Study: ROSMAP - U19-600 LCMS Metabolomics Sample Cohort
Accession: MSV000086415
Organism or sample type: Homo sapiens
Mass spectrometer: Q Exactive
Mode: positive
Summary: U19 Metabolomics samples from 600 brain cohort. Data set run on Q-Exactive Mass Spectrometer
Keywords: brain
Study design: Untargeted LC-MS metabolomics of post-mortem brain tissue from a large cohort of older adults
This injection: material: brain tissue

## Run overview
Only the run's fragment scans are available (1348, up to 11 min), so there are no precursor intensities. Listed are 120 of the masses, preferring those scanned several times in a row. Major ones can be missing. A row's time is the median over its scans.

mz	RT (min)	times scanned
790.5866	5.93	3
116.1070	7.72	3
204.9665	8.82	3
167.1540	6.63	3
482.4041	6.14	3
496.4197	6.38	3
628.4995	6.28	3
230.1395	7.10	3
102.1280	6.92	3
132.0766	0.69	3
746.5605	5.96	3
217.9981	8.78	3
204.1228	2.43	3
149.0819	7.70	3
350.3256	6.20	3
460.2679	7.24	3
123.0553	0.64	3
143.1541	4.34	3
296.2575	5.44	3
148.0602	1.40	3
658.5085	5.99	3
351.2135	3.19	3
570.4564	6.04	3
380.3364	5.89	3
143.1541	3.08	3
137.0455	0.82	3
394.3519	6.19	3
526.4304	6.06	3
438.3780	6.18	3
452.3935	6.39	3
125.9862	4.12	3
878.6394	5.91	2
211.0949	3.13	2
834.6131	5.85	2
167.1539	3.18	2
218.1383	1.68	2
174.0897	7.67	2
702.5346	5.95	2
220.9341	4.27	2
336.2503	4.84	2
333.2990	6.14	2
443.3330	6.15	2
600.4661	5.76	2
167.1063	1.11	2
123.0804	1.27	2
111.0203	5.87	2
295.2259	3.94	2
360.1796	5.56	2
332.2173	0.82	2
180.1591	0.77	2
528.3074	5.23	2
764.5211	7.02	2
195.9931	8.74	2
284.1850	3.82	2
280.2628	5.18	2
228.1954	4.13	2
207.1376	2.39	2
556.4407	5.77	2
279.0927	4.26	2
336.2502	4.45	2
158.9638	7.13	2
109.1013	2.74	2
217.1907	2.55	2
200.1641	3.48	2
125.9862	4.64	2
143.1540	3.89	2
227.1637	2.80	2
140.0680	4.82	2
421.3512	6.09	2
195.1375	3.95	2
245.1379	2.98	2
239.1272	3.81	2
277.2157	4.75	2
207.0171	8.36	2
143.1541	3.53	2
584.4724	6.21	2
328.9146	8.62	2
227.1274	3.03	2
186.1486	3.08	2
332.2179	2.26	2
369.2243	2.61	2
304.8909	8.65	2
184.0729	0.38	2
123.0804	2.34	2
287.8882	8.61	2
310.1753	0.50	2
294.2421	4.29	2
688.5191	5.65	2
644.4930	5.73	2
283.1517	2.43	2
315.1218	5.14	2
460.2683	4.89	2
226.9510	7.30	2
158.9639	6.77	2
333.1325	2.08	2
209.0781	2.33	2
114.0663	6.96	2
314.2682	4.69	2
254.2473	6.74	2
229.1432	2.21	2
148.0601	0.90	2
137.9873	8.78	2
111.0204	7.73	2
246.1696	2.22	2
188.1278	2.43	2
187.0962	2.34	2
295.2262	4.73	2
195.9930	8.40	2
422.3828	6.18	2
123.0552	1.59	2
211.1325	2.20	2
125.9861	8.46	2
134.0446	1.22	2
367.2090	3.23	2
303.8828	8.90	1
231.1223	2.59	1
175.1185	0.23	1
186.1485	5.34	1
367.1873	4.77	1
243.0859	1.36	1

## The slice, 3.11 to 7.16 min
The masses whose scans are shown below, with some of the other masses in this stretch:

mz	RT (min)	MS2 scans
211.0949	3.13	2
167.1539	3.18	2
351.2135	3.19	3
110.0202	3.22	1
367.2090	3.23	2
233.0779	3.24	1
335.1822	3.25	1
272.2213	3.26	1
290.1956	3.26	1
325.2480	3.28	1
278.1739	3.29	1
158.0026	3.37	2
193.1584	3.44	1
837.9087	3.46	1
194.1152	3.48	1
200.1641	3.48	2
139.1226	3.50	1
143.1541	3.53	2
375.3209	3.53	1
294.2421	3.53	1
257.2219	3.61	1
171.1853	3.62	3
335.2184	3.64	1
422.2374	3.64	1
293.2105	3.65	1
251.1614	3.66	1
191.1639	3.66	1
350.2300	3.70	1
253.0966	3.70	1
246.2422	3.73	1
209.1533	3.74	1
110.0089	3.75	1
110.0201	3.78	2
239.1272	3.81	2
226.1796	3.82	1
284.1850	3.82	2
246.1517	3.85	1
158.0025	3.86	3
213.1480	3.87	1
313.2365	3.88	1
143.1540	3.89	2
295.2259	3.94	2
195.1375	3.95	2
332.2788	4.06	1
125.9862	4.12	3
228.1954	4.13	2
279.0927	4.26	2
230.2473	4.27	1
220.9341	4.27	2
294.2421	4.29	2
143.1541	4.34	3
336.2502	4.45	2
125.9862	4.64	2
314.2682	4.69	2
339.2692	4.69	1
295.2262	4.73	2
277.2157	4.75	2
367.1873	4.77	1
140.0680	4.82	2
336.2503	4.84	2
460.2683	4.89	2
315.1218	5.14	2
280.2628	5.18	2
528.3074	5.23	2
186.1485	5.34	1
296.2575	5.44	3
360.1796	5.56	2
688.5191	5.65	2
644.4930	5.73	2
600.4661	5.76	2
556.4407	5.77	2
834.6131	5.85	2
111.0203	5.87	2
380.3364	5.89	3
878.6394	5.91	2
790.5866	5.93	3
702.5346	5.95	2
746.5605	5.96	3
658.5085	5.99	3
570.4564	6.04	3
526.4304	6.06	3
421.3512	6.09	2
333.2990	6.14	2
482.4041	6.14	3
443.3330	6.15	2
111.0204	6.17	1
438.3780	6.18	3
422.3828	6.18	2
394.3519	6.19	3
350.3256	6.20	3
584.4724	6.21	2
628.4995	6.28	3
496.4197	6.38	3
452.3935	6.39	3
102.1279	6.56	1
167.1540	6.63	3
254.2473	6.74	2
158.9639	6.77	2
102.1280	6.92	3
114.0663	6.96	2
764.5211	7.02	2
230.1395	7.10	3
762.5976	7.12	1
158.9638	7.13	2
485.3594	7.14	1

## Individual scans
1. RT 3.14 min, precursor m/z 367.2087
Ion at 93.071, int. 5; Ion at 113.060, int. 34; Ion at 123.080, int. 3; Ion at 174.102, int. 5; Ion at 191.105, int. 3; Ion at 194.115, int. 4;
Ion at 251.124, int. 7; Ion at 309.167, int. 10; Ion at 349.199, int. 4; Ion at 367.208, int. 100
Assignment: Best ion formula, uncertain: C18H32NaO6+. Confidence 0.60.
Peak formulas, by exact mass:
93.071 C7H9+
113.060 C6H9O2+
123.080 C8H11O+
191.105 C10H16NaO2+ (C8H16O4 lost)
309.167 C15H26NaO5+ (C3H6O lost)
349.199 C18H30NaO5+ (H2O lost)
367.208 C18H32NaO6+ (precursor)

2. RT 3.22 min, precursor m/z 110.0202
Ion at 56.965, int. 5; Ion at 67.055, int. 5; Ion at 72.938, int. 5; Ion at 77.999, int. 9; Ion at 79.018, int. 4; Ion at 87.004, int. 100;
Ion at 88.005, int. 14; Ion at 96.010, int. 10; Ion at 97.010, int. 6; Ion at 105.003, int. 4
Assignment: Likely inorganic or metal-containing ion. This scan alone may not settle the call. Confidence 0.89.

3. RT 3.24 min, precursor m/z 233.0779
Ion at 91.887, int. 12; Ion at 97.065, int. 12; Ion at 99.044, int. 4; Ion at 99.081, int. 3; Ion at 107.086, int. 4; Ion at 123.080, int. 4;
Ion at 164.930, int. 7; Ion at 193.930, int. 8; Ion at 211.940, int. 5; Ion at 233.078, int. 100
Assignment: Ion formula C11H14NaO4+; adduct and structure open. This scan alone may not settle the call.

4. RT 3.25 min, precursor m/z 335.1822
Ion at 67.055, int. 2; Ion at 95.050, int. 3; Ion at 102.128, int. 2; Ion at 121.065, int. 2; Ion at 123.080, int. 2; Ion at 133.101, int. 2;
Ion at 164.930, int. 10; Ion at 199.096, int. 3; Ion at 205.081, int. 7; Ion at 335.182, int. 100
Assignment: Ion formula C17H28NaO5+; adduct and structure open. Another ion of the same compound would help confirm this.

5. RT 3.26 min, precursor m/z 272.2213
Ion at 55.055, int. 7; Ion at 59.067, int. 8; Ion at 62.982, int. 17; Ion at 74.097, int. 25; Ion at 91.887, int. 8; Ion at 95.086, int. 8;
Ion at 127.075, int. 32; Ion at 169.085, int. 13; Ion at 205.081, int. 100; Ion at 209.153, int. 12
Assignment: Ion formula C15H30NO3+; adduct and structure open. This scan alone may not settle the call. Some main peaks are unassigned, so the spectrum may be mixed.

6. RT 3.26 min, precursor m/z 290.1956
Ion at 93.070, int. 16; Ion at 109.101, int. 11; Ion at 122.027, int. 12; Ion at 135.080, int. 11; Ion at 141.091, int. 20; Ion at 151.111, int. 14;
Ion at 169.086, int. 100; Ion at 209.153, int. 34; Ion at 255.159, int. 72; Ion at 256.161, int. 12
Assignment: Ion C14H28NO5+, likely [M+NH4]+ of C14H24O5; structure open. This scan alone may not settle the call. Confidence 0.74.
Peak formulas, by exact mass:
93.070 C7H9+
109.101 C8H13+ (C6H15NO5 lost)
135.080 C9H11O+
141.091 C8H13O2+ (C6H15NO3 lost)
151.111 C10H15O+
209.153 C13H21O2+
255.159 C14H23O4+ (H2O + NH3 lost)

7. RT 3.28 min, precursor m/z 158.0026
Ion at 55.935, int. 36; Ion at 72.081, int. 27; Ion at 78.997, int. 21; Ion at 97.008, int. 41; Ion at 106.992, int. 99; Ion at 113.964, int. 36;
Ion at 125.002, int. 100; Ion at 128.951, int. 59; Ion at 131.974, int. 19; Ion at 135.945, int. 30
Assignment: No annotation.

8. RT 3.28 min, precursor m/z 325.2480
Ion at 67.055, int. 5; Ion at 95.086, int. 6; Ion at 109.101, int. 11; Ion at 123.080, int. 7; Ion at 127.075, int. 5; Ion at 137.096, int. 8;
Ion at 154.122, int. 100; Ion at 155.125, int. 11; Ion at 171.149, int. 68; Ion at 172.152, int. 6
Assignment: Ion C18H33N2O3+, likely [M+H]+ of C18H32N2O3; structure open. Confidence 0.88.
Peak formulas, by exact mass:
67.055 C5H7+
95.086 C7H11+
109.101 C8H13+
123.080 C8H11O+
127.075 C7H11O2+ (C11H22N2O lost)
137.096 C9H13O+ (C9H20N2O2 lost)
154.122 C9H16NO+ (C9H17NO2 lost)
171.149 C9H19N2O+ (C9H14O2 lost)

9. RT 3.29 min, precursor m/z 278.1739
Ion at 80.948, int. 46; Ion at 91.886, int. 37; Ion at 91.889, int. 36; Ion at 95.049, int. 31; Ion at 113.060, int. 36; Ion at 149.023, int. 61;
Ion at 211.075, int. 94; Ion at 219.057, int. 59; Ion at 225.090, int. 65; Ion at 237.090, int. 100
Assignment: Best ion formula, uncertain: C16H24NO3+. This scan alone may not settle the call. Some main peaks are unassigned, so the spectrum may be mixed.

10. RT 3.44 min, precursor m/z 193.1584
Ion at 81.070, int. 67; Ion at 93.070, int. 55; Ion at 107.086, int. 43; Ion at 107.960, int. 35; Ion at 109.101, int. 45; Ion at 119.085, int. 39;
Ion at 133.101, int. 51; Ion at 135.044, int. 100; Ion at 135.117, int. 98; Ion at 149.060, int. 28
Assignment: Ion formula C13H21O+; adduct and structure open. Confidence 1.00.
Peak formulas, by exact mass:
81.070 C6H9+ (C7H12O lost)
93.070 C7H9+ (C6H12O lost)
107.086 C8H11+ (C5H10O lost)
109.101 C8H13+ (C5H8O lost)
119.085 C9H11+ (C4H10O lost)
133.101 C10H13+ (C3H8O lost)
135.117 C10H15+ (C3H6O lost)
Possible structures for C13H20O [M+H]+ (probability):
beta-ionone, CC(=O)C=CC1=C(C)CCCC1(C)C (0.10)
something else (0.90)

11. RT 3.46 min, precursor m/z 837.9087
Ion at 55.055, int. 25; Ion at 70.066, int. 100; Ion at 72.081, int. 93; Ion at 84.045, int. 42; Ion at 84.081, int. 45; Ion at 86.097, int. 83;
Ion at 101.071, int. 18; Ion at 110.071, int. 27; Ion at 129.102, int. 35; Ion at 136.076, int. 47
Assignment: Fragments with one fitting formula: 136.076 C8H10NO+, 129.102 C6H13N2O+, 110.071 C5H8N3+, 101.071 C4H9N2O+, 86.097 C5H12N+, 84.081 C5H10N+, 84.045 C4H6NO+.

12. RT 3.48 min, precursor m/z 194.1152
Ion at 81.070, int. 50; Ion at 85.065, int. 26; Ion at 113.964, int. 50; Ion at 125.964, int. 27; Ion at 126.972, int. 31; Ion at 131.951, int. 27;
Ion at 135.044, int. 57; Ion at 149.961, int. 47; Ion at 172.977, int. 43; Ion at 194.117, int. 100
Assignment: Likely inorganic or metal-containing ion. This scan alone may not settle the call. Confidence 0.78.

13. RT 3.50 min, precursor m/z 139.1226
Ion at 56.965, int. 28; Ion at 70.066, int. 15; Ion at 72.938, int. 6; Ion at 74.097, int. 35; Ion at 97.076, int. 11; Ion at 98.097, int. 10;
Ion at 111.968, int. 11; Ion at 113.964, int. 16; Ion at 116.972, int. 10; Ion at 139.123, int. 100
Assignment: Ion formula C8H15N2+; adduct and structure open. This scan alone may not settle the call. Confidence 0.97.
Peak formulas, by exact mass:
70.066 C4H8N+ (C4H7N lost)
74.097 C4H12N+ (C4H3N lost)
97.076 C5H9N2+ (C3H6 lost)
98.097 C6H12N+ (C2H3N lost)
139.123 C8H15N2+ (precursor)
Possible structures for C8H14N2 [M+H]+ (probability):
3-(diethylamino)but-2-enenitrile, CCN(CC)C(C)=CC#N (0.28)
something else (0.72)

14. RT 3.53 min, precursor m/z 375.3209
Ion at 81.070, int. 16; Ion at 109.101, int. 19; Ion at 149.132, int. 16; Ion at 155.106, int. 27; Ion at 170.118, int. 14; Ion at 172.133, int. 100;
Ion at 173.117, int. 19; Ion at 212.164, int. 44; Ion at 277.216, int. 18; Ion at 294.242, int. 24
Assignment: Fragments with one fitting formula: 170.118 C9H16NO2+, 155.106 C9H15O2+, 149.132 C11H17+, 109.101 C8H13+, 81.070 C6H9+.

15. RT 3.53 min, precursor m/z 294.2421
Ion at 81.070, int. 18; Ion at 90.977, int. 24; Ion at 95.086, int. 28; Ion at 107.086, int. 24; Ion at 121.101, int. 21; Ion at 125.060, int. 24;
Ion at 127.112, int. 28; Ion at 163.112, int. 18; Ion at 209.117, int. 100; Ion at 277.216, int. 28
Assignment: Ion C18H32NO2+, likely [M+NH4]+ of C18H28O2; structure open. Confidence 0.71.
Peak formulas, by exact mass:
81.070 C6H9+
95.086 C7H11+ (C11H21NO2 lost)
107.086 C8H11+ (C10H21NO2 lost)
121.101 C9H13+ (C9H19NO2 lost)
125.060 C7H9O2+ (C11H23N lost)
127.112 C8H15O+ (C10H17NO lost)
163.112 C11H15O+ (C7H17NO lost)
277.216 C18H29O2+ (NH3 lost)

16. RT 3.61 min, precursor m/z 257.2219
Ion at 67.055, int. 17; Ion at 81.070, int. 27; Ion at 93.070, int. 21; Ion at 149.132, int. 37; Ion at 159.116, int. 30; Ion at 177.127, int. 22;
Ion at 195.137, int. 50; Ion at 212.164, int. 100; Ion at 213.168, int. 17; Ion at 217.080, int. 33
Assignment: Best ion formula, uncertain: C14H29N2O2+. Another ion of the same compound would help confirm this. Confidence 0.88.
Peak formulas, by exact mass:
67.055 C5H7+ (C9H22N2O2 lost)
81.070 C6H9+ (C8H20N2O2 lost)
93.070 C7H9+
149.132 C11H17+
212.164 C12H22NO2+ (C2H7N lost)

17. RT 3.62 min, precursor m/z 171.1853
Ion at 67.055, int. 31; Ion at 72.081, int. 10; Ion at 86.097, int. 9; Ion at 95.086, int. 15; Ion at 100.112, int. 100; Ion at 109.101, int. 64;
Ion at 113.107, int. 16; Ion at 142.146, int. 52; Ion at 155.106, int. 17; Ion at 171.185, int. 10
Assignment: Ion C10H23N2+, likely [M+H]+ of C10H22N2; structure open. Confidence 0.84.
Peak formulas, by exact mass:
67.055 C5H7+
72.081 C4H10N+ (C6H13N lost)
86.097 C5H12N+ (C5H11N lost)
100.112 C6H14N+ (C4H9N lost)
113.107 C6H13N2+ (C4H10 lost)
171.185 C10H23N2+ (precursor)

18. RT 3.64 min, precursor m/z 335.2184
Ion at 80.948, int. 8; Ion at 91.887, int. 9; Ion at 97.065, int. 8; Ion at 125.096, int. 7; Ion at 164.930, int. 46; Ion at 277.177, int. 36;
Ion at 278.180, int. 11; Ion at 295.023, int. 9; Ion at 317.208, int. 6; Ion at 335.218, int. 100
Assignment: Ion C18H32NaO4+, likely [M+Na]+ of C18H32O4; structure open.

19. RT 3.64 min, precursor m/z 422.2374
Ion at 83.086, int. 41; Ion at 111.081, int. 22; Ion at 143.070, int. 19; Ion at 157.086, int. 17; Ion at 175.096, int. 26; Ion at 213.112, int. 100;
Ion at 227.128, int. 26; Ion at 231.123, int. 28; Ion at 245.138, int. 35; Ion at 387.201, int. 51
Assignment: Best ion formula, uncertain: C19H36NO9+.
Peak formulas, by exact mass:
83.086 C6H11+
111.081 C7H11O+
143.070 C7H11O3+
157.086 C8H13O3+
175.096 C8H15O4+
213.112 C11H17O4+
227.128 C12H19O4+ (C7H17NO5 lost)
231.123 C11H19O5+ (C8H17NO4 lost)
245.138 C12H21O5+ (C7H15NO4 lost)
387.201 C19H31O8+ (H2O + NH3 lost)

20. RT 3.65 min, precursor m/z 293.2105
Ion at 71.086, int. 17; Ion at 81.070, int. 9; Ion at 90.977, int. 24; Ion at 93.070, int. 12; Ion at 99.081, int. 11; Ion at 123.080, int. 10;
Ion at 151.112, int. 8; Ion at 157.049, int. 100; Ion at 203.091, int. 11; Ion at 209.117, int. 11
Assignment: Ion formula C18H29O3+; adduct and structure open. Some main peaks are unassigned, so the spectrum may be mixed.

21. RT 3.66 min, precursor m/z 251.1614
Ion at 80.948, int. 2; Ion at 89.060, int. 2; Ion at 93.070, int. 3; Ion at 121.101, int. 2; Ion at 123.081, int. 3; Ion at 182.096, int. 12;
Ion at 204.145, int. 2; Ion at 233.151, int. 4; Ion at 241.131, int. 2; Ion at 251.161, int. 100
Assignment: Best ion formula, uncertain: C13H24NaO3+. This scan alone may not settle the call.

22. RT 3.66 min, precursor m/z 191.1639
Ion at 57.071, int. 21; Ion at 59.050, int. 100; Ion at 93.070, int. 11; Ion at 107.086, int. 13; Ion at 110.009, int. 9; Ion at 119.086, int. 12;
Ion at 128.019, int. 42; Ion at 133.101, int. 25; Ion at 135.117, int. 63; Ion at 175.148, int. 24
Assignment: Ion C10H23O3+, likely [M+H]+ of C10H22O3; structure open.

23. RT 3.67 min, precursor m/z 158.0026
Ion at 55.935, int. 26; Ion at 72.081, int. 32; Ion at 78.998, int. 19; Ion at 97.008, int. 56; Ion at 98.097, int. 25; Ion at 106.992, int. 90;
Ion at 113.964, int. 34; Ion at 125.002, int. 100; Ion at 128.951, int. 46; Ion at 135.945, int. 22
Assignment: No confident match or formula.

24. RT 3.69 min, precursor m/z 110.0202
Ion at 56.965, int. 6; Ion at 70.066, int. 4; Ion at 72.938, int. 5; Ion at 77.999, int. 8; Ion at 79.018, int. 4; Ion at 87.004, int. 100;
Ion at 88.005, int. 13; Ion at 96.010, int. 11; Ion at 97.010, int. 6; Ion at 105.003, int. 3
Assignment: Likely inorganic or metal-containing ion. This scan alone may not settle the call. Confidence 0.89.

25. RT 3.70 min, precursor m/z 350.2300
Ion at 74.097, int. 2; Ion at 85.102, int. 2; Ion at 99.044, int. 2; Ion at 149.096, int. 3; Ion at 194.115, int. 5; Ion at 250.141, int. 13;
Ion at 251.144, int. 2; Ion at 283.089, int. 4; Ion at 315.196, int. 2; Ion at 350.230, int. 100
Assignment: Best ion formula, uncertain: C18H33NNaO4+. This scan alone may not settle the call. Confidence 0.85.
Peak formulas, by exact mass:
74.097 C4H12N+
85.102 C6H13+
99.044 C5H7O2+
149.096 C10H13O+
194.115 C9H17NNaO2+ (C9H16O2 lost)
250.141 C12H21NNaO3+ (C6H12O lost)
350.230 C18H33NNaO4+ (precursor)

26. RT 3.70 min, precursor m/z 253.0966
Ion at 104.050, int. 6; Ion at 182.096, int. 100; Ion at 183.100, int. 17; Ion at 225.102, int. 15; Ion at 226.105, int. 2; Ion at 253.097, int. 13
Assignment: [M+H]+ of C15H12N2O2, probably phenytoin, O=C1NC(=O)C(c2ccccc2)(c2ccccc2)N1. Confidence 0.74. Class: Azolidines.
Peak formulas, by exact mass:
104.050 C7H6N+ (C8H7NO2 lost)
182.096 C13H12N+ (C2HNO2 lost)
225.102 C14H13N2O+ (CO lost)
253.097 C15H13N2O2+ (precursor)
Possible structures for C15H12N2O2 [M+H]+ (probability):
phenytoin, O=C1NC(=O)C(c2ccccc2)(c2ccccc2)N1 (0.74)
5-imino-4,4-diphenyl-1,3-oxazolidin-2-one, N=C1OC(=O)NC1(c1ccccc1)c1ccccc1 (0.07)
5,5-diphenylpyrazolidine-3,4-dione, O=C1NNC(c2ccccc2)(c2ccccc2)C1=O (0.06)
6,6-diphenyl-4H-1,3,4-oxadiazin-5-one, O=C1NN=COC1(c1ccccc1)c1ccccc1 (0.04)
something else (0.09)

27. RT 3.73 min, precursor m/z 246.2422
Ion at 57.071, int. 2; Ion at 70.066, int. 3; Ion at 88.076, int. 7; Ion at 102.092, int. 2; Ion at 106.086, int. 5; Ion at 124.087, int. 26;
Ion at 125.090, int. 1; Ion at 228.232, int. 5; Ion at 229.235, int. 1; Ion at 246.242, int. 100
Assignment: Ion formula C14H32NO2+; adduct and structure open.

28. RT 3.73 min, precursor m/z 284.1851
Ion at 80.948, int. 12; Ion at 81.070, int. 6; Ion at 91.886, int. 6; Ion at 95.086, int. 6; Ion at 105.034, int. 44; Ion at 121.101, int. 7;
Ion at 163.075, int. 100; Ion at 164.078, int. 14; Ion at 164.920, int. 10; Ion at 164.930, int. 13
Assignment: Ion C15H26NO4+, likely [M+NH4]+ of C15H22O4; structure open. Some main peaks are unassigned, so the spectrum may be mixed.

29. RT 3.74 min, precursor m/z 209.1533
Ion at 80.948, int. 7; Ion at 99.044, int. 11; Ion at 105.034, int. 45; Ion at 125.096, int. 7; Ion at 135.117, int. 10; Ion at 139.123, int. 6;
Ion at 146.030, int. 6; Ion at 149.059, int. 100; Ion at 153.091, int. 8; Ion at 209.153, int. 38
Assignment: Best ion formula, uncertain: C13H21O2+. Some main peaks are unassigned, so the spectrum may be mixed.

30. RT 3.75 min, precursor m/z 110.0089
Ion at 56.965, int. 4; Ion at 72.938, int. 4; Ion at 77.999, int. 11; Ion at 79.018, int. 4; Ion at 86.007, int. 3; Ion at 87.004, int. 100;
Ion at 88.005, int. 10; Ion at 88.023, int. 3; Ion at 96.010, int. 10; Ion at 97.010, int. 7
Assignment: Likely magnesium adduct ion: MgC3H4NO2+. Confidence 0.94.

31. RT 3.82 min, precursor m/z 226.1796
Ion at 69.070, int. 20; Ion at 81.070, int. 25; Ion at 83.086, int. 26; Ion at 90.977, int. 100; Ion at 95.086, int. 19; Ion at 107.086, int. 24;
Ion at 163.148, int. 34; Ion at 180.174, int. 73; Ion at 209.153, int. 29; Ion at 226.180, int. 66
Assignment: Best ion formula, uncertain: C13H24NO2+. Confidence 0.88.
Peak formulas, by exact mass:
69.070 C5H9+ (C8H15NO2 lost)
81.070 C6H9+ (C7H15NO2 lost)
83.086 C6H11+ (C7H13NO2 lost)
95.086 C7H11+ (C6H13NO2 lost)
107.086 C8H11+ (C5H13NO2 lost)
163.148 C12H19+ (CH5NO2 lost)
180.174 C12H22N+ (CH2O2 lost)
209.153 C13H21O2+ (NH3 lost)
226.180 C13H24NO2+ (precursor)

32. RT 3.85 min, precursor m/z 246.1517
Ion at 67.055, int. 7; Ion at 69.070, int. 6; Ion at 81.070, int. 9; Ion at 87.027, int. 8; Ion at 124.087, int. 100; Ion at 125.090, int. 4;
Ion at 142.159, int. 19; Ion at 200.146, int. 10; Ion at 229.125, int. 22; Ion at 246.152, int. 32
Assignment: Ion formula C12H24NO2S+; adduct and structure open.

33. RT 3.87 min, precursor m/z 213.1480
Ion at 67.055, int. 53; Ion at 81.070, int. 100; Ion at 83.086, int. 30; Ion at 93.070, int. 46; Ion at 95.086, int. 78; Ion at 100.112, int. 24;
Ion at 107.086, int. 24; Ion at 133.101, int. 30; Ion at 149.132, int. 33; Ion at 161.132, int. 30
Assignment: Ion C12H21O3+, likely [M+H]+ of C12H20O3; structure open. Confidence 0.81.
Peak formulas, by exact mass:
67.055 C5H7+ (C7H14O3 lost)
81.070 C6H9+ (C6H12O3 lost)
83.086 C6H11+ (C6H10O3 lost)
93.070 C7H9+ (C5H12O3 lost)
95.086 C7H11+ (C5H10O3 lost)
107.086 C8H11+ (C4H10O3 lost)
133.101 C10H13+
149.132 C11H17+ (CH2O2 + H2O lost)

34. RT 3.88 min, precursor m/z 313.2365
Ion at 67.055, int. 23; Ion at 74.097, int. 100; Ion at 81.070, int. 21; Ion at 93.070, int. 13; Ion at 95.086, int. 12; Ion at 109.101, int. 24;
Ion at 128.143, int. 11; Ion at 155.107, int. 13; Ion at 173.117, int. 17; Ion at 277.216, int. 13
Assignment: Ion C18H33O4+, likely [M+H]+ of C18H32O4; structure open. Confidence 0.79.
Peak formulas, by exact mass:
67.055 C5H7+
81.070 C6H9+
93.070 C7H9+
95.086 C7H11+
109.101 C8H13+
155.107 C9H15O2+ (C9H18O2 lost)
173.117 C9H17O3+ (C9H16O lost)
277.216 C18H29O2+ (2 H2O lost)

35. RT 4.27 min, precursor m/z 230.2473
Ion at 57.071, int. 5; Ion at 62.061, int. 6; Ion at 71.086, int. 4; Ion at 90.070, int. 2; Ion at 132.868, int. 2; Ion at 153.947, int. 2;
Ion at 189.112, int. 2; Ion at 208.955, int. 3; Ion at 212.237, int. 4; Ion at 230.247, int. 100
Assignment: Ion C14H32NO+, likely [M+H]+ of C14H31NO; structure open. Confidence 0.94.
Peak formulas, by exact mass:
57.071 C4H9+ (C10H23NO lost)
62.061 C2H8NO+ (C12H24 lost)
71.086 C5H11+ (C9H21NO lost)
212.237 C14H30N+ (H2O lost)
230.247 C14H32NO+ (precursor)

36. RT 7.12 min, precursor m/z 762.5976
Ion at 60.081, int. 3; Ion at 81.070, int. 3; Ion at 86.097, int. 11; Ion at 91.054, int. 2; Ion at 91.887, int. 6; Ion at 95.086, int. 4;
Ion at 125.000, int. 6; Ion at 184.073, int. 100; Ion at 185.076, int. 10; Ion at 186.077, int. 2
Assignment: [M+H]+ of PC 34:0, C42H84NO8P (rule-based lipid annotation).
Peak formulas, by exact mass:
86.097 C5H12N+
95.086 C7H11+
125.000 C2H6O4P+
184.073 C5H15NO4P+

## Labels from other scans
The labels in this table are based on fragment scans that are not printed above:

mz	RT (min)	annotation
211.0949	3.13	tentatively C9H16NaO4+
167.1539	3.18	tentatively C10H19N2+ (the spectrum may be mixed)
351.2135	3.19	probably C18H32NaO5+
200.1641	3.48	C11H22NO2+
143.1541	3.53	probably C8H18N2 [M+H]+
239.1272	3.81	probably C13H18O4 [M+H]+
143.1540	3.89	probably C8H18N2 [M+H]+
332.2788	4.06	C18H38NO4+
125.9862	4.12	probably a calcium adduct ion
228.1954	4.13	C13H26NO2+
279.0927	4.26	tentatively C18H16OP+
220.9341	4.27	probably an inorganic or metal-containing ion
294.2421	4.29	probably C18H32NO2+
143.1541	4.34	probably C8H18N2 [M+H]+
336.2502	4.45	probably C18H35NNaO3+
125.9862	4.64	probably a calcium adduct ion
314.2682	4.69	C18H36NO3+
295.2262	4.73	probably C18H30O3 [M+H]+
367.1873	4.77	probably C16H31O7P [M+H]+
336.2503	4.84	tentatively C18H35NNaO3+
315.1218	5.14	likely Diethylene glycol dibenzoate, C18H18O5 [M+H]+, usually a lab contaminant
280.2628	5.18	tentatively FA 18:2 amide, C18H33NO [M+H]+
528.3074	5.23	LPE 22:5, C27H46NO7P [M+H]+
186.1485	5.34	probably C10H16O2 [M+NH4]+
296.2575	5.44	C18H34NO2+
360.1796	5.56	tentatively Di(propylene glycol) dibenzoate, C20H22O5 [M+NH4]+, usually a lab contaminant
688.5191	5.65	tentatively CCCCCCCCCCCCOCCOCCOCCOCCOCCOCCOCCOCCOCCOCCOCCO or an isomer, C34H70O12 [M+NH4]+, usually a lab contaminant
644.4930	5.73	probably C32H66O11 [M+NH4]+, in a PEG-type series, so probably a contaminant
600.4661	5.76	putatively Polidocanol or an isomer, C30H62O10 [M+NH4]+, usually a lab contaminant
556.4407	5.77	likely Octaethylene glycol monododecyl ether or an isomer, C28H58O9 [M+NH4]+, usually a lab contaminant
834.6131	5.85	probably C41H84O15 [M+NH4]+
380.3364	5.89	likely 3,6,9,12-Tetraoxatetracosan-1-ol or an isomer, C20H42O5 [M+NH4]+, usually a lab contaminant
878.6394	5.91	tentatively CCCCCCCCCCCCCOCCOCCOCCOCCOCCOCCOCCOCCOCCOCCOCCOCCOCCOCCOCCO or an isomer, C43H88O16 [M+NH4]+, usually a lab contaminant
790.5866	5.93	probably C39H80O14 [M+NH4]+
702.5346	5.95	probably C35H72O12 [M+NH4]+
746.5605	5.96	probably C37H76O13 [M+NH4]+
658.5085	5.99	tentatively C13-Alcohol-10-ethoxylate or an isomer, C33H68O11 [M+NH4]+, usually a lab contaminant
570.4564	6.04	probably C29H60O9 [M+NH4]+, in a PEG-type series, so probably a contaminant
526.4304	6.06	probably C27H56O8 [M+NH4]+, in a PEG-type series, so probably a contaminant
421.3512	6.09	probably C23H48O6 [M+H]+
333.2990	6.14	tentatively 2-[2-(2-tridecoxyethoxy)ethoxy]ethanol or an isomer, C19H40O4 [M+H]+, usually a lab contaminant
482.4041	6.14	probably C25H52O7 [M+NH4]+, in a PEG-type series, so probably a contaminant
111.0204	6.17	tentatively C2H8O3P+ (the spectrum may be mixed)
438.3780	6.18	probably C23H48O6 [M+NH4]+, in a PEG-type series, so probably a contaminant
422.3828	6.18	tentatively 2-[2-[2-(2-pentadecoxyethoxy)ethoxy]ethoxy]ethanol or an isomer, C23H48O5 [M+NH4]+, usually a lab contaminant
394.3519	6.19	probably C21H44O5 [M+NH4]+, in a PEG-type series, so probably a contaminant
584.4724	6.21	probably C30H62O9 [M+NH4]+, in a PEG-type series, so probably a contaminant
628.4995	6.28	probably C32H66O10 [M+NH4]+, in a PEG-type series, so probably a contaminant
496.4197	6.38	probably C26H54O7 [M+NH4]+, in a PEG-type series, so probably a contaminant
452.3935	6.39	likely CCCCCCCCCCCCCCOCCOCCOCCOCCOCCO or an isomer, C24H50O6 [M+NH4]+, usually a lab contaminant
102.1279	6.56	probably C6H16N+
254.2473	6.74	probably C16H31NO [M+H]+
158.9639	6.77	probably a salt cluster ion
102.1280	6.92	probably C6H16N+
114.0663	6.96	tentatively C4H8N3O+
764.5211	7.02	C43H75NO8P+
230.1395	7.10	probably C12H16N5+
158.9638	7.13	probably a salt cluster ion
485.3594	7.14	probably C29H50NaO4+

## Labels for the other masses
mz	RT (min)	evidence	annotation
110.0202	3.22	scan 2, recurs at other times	probably an inorganic or metal-containing ion (perhaps background, or a peak's tail)
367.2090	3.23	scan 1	tentatively C18H32NaO6+
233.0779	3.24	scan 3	probably C11H14NaO4+
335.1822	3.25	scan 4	probably C17H28NaO5+
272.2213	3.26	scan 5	probably C15H30NO3+ (the spectrum may be mixed)
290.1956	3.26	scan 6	probably C14H24O5 [M+NH4]+
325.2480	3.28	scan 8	probably C18H32N2O3 [M+H]+
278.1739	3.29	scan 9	tentatively C16H24NO3+ (the spectrum may be mixed)
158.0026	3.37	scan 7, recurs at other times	unknown (perhaps background, or a peak's tail)
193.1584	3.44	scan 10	C13H21O+
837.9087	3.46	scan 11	unknown
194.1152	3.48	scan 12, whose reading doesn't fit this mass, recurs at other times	unknown (perhaps background, or a peak's tail)
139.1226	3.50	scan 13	probably C8H15N2+
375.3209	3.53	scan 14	unknown
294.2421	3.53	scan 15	probably C18H28O2 [M+NH4]+
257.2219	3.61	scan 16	tentatively C14H29N2O2+
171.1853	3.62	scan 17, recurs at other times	probably C10H22N2 [M+H]+ (perhaps background, or a peak's tail)
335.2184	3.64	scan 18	probably C18H32O4 [M+Na]+
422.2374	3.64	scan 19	tentatively C19H36NO9+
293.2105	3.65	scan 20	probably C18H29O3+ (the spectrum may be mixed)
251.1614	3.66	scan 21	tentatively C13H24NaO3+
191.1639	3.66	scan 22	probably C10H22O3 [M+H]+
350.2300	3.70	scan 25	tentatively C18H33NNaO4+
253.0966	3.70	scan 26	likely phenytoin, C15H12N2O2 [M+H]+
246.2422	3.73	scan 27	probably C14H32NO2+
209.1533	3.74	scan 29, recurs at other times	tentatively C13H21O2+ (the spectrum may be mixed) (perhaps background, or a peak's tail)
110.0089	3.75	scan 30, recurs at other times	probably a magnesium adduct ion (perhaps background, or a peak's tail)
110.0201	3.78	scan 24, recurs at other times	probably an inorganic or metal-containing ion (perhaps background, or a peak's tail)
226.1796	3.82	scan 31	tentatively C13H24NO2+
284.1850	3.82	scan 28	probably C15H22O4 [M+NH4]+ (the spectrum may be mixed)
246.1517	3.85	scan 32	probably C12H24NO2S+
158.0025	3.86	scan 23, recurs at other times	unknown (perhaps background, or a peak's tail)
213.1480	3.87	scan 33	probably C12H20O3 [M+H]+
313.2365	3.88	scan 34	probably C18H32O4 [M+H]+
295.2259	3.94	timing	probably [M+H-H2O]+ of the molecule that gives 313.2365 (C18H32O4)
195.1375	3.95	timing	probably [M+H-H2O]+ of the molecule that gives 213.1480 (C12H20O3)
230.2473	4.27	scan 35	probably C14H31NO [M+H]+
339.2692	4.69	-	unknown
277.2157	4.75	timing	probably [M+H-H2O]+ of the molecule that gives 295.2262 (C18H30O3)
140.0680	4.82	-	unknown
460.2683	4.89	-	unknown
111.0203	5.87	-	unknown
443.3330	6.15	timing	probably [M+Na]+ of the molecule that gives 421.3512 (C23H48O6)
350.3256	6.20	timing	probably [M+NH4]+ of the molecule that gives 333.2990 (tentatively 2-[2-(2-tridecoxyethoxy)ethoxy]ethanol or an isomer), usually a lab contaminant
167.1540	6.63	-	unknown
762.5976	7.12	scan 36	PC 34:0, C42H84NO8P [M+H]+

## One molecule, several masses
- At 3.87 min, 2 masses probably come from one molecule, C12H20O3: 213.1480 [M+H]+ and 195.1375 [M+H-H2O]+.
- At 3.88 min, 2 masses probably come from one molecule, C18H32O4: 313.2365 [M+H]+ and 295.2259 [M+H-H2O]+.
- At 4.73 min, 2 masses probably come from one molecule, C18H30O3: 295.2262 [M+H]+ and 277.2157 [M+H-H2O]+.
- At 6.09 min, 2 masses probably come from one molecule, C23H48O6: 421.3512 [M+H]+ and 443.3330 [M+Na]+.
- At 6.14 min, 2 masses probably come from one molecule, tentatively 2-[2-(2-tridecoxyethoxy)ethoxy]ethanol or an isomer (C19H40O4), usually a lab contaminant: 333.2990 [M+H]+ and 350.3256 [M+NH4]+.